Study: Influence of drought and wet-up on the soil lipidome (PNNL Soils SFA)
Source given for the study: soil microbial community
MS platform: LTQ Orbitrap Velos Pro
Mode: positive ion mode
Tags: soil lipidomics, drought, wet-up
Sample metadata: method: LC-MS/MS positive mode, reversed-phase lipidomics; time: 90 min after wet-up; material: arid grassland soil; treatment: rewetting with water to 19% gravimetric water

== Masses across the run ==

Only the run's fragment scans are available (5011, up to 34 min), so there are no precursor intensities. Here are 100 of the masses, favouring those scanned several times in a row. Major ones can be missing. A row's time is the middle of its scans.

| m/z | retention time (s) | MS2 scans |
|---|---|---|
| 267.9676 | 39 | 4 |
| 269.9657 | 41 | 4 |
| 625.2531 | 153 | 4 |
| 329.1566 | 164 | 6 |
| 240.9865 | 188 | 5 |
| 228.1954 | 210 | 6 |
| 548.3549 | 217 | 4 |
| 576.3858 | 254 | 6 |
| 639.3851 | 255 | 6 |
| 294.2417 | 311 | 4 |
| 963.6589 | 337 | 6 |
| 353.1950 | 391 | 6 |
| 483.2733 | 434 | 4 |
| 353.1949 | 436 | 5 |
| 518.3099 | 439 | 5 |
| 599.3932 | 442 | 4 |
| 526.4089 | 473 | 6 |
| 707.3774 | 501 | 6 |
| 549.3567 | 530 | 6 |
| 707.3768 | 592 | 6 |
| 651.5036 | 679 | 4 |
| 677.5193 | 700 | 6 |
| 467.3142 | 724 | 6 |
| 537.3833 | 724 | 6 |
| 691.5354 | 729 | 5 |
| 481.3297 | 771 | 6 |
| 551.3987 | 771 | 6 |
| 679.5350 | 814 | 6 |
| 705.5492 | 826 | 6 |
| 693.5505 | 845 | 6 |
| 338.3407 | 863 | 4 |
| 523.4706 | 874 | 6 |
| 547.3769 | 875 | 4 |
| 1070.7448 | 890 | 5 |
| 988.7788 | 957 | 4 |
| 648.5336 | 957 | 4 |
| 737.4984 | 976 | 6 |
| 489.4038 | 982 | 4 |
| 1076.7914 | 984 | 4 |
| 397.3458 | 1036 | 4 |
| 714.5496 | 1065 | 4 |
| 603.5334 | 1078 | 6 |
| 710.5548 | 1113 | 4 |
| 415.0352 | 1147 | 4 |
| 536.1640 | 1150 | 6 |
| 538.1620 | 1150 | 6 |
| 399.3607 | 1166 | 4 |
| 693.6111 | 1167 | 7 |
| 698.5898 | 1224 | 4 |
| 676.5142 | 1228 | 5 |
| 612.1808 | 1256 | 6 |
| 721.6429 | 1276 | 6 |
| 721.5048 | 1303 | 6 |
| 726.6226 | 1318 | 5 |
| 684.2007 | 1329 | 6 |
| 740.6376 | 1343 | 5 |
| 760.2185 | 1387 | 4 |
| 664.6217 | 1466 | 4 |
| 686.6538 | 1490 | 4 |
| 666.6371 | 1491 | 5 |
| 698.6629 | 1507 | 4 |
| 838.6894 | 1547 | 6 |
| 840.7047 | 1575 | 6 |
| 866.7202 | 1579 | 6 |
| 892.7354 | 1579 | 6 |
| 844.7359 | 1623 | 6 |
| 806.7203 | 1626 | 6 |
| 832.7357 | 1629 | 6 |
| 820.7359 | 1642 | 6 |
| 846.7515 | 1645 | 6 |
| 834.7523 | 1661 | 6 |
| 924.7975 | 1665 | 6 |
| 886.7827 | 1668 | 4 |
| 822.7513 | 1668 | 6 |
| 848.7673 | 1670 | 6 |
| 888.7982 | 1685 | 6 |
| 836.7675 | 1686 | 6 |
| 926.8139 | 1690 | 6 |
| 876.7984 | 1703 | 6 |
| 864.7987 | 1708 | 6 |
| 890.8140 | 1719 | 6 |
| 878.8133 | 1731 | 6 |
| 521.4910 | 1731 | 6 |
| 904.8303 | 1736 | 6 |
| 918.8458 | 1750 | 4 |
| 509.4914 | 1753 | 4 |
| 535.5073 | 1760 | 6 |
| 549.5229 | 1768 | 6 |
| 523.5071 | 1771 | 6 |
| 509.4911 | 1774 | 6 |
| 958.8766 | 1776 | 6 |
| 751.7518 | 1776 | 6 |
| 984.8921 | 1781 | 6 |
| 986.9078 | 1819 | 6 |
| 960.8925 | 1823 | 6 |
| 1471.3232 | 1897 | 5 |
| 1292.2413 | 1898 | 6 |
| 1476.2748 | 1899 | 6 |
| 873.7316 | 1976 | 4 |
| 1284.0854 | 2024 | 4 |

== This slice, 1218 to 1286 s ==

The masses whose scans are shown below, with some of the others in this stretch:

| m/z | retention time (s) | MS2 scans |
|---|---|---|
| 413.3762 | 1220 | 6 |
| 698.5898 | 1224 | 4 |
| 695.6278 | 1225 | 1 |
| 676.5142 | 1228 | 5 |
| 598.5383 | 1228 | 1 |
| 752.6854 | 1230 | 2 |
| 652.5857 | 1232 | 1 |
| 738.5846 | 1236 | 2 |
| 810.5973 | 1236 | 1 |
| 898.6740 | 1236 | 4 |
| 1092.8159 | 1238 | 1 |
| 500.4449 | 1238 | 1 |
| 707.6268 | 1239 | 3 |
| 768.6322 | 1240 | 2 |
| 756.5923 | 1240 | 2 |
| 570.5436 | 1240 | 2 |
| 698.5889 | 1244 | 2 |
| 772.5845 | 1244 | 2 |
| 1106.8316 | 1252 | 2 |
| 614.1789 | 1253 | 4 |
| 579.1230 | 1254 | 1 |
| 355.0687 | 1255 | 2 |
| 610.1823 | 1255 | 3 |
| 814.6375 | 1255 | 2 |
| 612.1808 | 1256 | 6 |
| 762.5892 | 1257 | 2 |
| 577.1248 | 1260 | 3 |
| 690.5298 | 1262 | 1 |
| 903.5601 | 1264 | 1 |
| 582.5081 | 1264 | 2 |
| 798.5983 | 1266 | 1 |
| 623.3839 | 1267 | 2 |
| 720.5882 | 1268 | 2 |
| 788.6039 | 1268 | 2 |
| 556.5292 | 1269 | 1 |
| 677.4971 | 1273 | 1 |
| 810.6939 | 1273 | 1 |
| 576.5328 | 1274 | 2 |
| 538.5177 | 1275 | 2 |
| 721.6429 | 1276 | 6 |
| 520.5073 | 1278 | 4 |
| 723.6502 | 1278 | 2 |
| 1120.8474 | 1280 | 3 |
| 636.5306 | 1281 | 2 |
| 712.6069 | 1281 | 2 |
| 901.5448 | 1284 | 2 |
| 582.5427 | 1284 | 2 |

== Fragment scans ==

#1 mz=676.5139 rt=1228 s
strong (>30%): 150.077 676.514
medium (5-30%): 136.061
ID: Reads as inorganic or metal-containing ion. This scan alone may not settle the call.

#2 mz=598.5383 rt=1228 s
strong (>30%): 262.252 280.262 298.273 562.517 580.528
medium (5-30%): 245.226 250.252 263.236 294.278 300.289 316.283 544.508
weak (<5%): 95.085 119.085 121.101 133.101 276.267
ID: Tentatively the lipid Cer 36:1;O4 (C36H71NO5, [M+H]+).
Assigned peaks:
- m/z 95.085 C7H11+
- m/z 119.085 C9H11+
- m/z 121.101 C9H13+
- m/z 133.101 C10H13+
- m/z 245.226 C18H29+
- m/z 250.252 C17H32N+
- m/z 262.252 C18H32N+
- m/z 263.236 C18H31O+
- m/z 276.267 C19H34N+
- m/z 280.262 C18H34NO+
- m/z 294.278 C19H36NO+
- m/z 298.273 C18H36NO2+
- m/z 300.289 C18H38NO2+
- m/z 316.283 C18H38NO3+
- m/z 544.508 C36H66NO2+ (3 H2O lost)
- m/z 562.517 C36H68NO3+ (2 H2O lost)
- m/z 580.528 C36H70NO4+ (H2O lost)

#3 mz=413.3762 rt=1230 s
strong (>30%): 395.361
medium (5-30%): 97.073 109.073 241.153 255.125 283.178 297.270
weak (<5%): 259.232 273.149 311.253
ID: Ion formula probably C29H49O+.

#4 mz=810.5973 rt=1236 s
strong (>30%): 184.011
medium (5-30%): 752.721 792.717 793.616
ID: Ion formula probably C46H85NO8P+. This scan alone may not settle the call.

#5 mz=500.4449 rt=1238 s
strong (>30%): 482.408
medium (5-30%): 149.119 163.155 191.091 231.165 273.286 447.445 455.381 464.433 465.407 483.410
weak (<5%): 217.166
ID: Ion formula probably C33H58NO2+.
Assigned peaks:
- m/z 465.407 C33H53O+ (H2O + NH3 lost)
- m/z 482.408 C33H54O2+•

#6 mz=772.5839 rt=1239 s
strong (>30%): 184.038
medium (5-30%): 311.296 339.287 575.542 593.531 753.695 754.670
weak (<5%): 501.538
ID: Ion formula probably C43H83NO8P+.
Assigned peaks:
- m/z 184.038 C11H6NO2+
- m/z 339.287 C21H39O3+
- m/z 501.538 C36H69+
- m/z 575.542 C41H69N+•

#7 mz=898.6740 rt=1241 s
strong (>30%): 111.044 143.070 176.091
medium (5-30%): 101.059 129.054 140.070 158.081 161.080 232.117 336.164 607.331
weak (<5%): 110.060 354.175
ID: Low-mass fragments fit 161.080 C7H13O4+, 158.081 C7H12NO3+, 143.070 C7H11O3+, 140.070 C7H10NO2+, 129.054 C6H9O3+, 111.044 C6H7O2+, 101.059 C5H9O2+.

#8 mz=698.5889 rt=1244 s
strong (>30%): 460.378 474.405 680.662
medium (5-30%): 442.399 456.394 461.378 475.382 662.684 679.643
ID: Ion formula C41H80NO7+; adduct and structure open. This scan alone may not settle the call.

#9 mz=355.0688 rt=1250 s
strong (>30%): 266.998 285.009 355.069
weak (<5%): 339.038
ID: Reads as siloxane background ion.

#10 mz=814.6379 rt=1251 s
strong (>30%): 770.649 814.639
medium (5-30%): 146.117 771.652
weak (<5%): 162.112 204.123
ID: Precursor loses CO2 to 770.649. Low-mass fragments fit 146.117 C7H16NO2+.

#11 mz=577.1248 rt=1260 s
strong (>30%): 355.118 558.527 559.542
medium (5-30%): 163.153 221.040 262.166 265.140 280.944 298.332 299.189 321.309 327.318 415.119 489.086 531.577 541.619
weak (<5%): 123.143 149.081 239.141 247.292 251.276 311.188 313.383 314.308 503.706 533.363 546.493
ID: Reads as siloxane background ion. This scan alone may not settle the call.

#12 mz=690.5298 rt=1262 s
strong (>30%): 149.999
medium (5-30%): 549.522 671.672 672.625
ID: Reads as inorganic or metal-containing ion. This scan alone may not settle the call.

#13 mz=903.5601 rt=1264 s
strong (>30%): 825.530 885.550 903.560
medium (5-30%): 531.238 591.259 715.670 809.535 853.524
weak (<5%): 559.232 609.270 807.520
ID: Likely formula C55H74N4O7 ([M+H]+, ion C55H75N4O7+). Likely class: Tetrapyrroles and derivatives.
Assigned peaks:
- m/z 559.232 C34H31N4O4+
- m/z 591.259 C35H35N4O5+
- m/z 609.270 C35H37N4O6+
- m/z 825.530 C53H69N4O4+ (C2H6O3 lost)
- m/z 853.524 C54H69N4O5+
- m/z 885.550 C55H73N4O6+ (H2O lost)
- m/z 903.560 C55H75N4O7+ precursor

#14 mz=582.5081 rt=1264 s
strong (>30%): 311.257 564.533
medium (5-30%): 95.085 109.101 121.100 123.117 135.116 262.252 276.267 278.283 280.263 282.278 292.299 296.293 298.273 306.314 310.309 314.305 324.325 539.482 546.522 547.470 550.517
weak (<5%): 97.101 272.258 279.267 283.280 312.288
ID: Ion formula C35H68NO5+; adduct and structure open. Likely class: Glycerolipids.
Assigned peaks:
- m/z 95.085 C7H11+
- m/z 97.101 C7H13+
- m/z 109.101 C8H13+
- m/z 121.100 C9H13+
- m/z 123.117 C9H15+
- m/z 135.116 C10H15+
- m/z 262.252 C18H32N+
- m/z 272.258 C16H34NO2+
- m/z 276.267 C19H34N+
- m/z 278.283 C19H36N+
- m/z 279.267 C19H35O+
- m/z 280.263 C18H34NO+
- m/z 282.278 C18H36NO+
- m/z 292.299 C20H38N+
- m/z 296.293 C19H38NO+
- m/z 298.273 C18H36NO2+
- m/z 306.314 C21H40N+
- m/z 310.309 C20H40NO+
- m/z 311.257 C19H35O3+
- m/z 312.288 C19H38NO2+
- m/z 314.305 C19H40NO2+
- m/z 324.325 C21H42NO+
- m/z 547.470 C35H63O4+ (H2O + NH3 lost)

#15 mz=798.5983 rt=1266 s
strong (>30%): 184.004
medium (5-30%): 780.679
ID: Ion formula probably C45H85NO8P+.

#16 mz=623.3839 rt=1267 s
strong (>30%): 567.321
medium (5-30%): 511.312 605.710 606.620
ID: Ion formula probably C41H47N6+.
Assigned peaks:
- m/z 567.321 C37H39N6+ (C4H8 lost)

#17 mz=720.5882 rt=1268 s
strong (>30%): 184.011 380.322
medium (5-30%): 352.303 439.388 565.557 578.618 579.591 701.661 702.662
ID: Ion formula C40H83NO7P+; adduct and structure open. This scan alone may not settle the call.

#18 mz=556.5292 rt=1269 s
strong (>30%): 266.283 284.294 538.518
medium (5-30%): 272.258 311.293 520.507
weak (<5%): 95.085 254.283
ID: Probably Cer 34:0;O3, C34H69NO4, as [M+H]+.
Assigned peaks:
- m/z 95.085 C7H11+
- m/z 254.283 C17H36N+
- m/z 266.283 C18H36N+
- m/z 272.258 C16H34NO2+
- m/z 284.294 C18H38NO+
- m/z 311.293 C20H39O2+
- m/z 520.507 C34H66NO2+ (2 H2O lost)
- m/z 538.518 C34H68NO3+ (H2O lost)

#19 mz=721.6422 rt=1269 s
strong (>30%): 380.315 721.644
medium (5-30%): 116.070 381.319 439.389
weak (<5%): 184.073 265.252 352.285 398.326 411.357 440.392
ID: Formula candidates: C44H85N2O5+, score 0.52. Assuming C44H85N2O5+: assigned ions: 439.389 C26H51N2O3+, 411.357 C24H47N2O3+, 398.326 C23H44NO4+, 380.315 C23H42NO3+, 352.285 C21H38NO3+, 265.252 C18H33O+, 116.070 C5H10NO2+.

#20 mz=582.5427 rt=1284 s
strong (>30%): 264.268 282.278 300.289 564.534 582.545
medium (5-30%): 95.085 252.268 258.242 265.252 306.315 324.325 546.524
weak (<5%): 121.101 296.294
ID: Ion formula C36H72NO4+; adduct and structure open.
Assigned peaks:
- m/z 95.085 C7H11+
- m/z 121.101 C9H13+
- m/z 252.268 C17H34N+
- m/z 258.242 C15H32NO2+
- m/z 264.268 C18H34N+
- m/z 265.252 C18H33O+
- m/z 282.278 C18H36NO+
- m/z 296.294 C19H38NO+
- m/z 300.289 C18H38NO2+
- m/z 306.315 C21H40N+
- m/z 324.325 C21H42NO+
- m/z 546.524 C36H68NO2+ (2 H2O lost)
- m/z 564.534 C36H70NO3+ (H2O lost)
- m/z 582.545 C36H72NO4+ precursor

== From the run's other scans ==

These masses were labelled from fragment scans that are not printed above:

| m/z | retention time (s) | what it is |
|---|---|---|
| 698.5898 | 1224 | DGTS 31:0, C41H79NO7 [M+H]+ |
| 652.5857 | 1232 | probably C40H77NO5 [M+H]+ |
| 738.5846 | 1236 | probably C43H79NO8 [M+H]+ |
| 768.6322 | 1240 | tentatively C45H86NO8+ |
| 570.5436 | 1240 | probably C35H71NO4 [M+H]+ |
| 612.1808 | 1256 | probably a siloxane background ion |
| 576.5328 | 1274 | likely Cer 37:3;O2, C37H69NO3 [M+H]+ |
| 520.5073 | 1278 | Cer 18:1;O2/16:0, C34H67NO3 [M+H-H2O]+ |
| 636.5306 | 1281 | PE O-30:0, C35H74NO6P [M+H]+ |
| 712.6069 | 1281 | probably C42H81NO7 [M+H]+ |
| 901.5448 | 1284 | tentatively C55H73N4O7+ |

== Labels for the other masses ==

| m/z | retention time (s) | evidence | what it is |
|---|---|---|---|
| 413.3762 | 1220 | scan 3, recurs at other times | tentatively C29H49O+ (perhaps background, or a peak's tail) |
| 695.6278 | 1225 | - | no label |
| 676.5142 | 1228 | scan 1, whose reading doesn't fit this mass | no label |
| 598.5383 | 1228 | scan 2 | tentatively Cer 36:1;O4, C36H71NO5 [M+H]+ |
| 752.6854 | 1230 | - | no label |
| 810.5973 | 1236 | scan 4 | tentatively C46H85NO8P+ |
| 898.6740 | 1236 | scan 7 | no label |
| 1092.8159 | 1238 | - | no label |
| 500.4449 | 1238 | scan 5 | tentatively C33H58NO2+ |
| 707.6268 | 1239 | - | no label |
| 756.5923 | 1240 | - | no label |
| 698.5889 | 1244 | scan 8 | probably C41H80NO7+ |
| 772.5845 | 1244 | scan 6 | tentatively C43H83NO8P+ |
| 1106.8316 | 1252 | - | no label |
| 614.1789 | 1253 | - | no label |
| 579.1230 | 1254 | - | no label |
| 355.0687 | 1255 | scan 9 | probably a siloxane background ion |
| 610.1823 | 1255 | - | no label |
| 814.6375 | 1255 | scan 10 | no label |
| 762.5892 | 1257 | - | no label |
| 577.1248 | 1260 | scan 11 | probably a siloxane background ion |
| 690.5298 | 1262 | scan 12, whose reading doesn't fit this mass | no label |
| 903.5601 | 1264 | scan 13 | probably C55H74N4O7 [M+H]+ |
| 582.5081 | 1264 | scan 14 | C35H68NO5+ |
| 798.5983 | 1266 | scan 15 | tentatively C45H85NO8P+ |
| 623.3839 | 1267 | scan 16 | tentatively C41H47N6+ |
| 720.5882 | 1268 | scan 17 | probably C40H83NO7P+ |
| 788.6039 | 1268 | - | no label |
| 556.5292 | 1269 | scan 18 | likely Cer 34:0;O3, C34H69NO4 [M+H]+ |
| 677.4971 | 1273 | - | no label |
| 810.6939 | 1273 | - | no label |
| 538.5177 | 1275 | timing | probably [M+H]+ of the molecule that gives 520.5073 (Cer 18:1;O2/16:0) |
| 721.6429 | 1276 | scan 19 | no label |
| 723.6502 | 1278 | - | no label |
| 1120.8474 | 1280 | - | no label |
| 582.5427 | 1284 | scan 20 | C36H72NO4+ |

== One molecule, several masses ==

- At 1278 s, 2 masses probably come from one molecule, Cer 18:1;O2/16:0 (C34H67NO3): 520.5073 [M+H-H2O]+ and 538.5177 [M+H]+.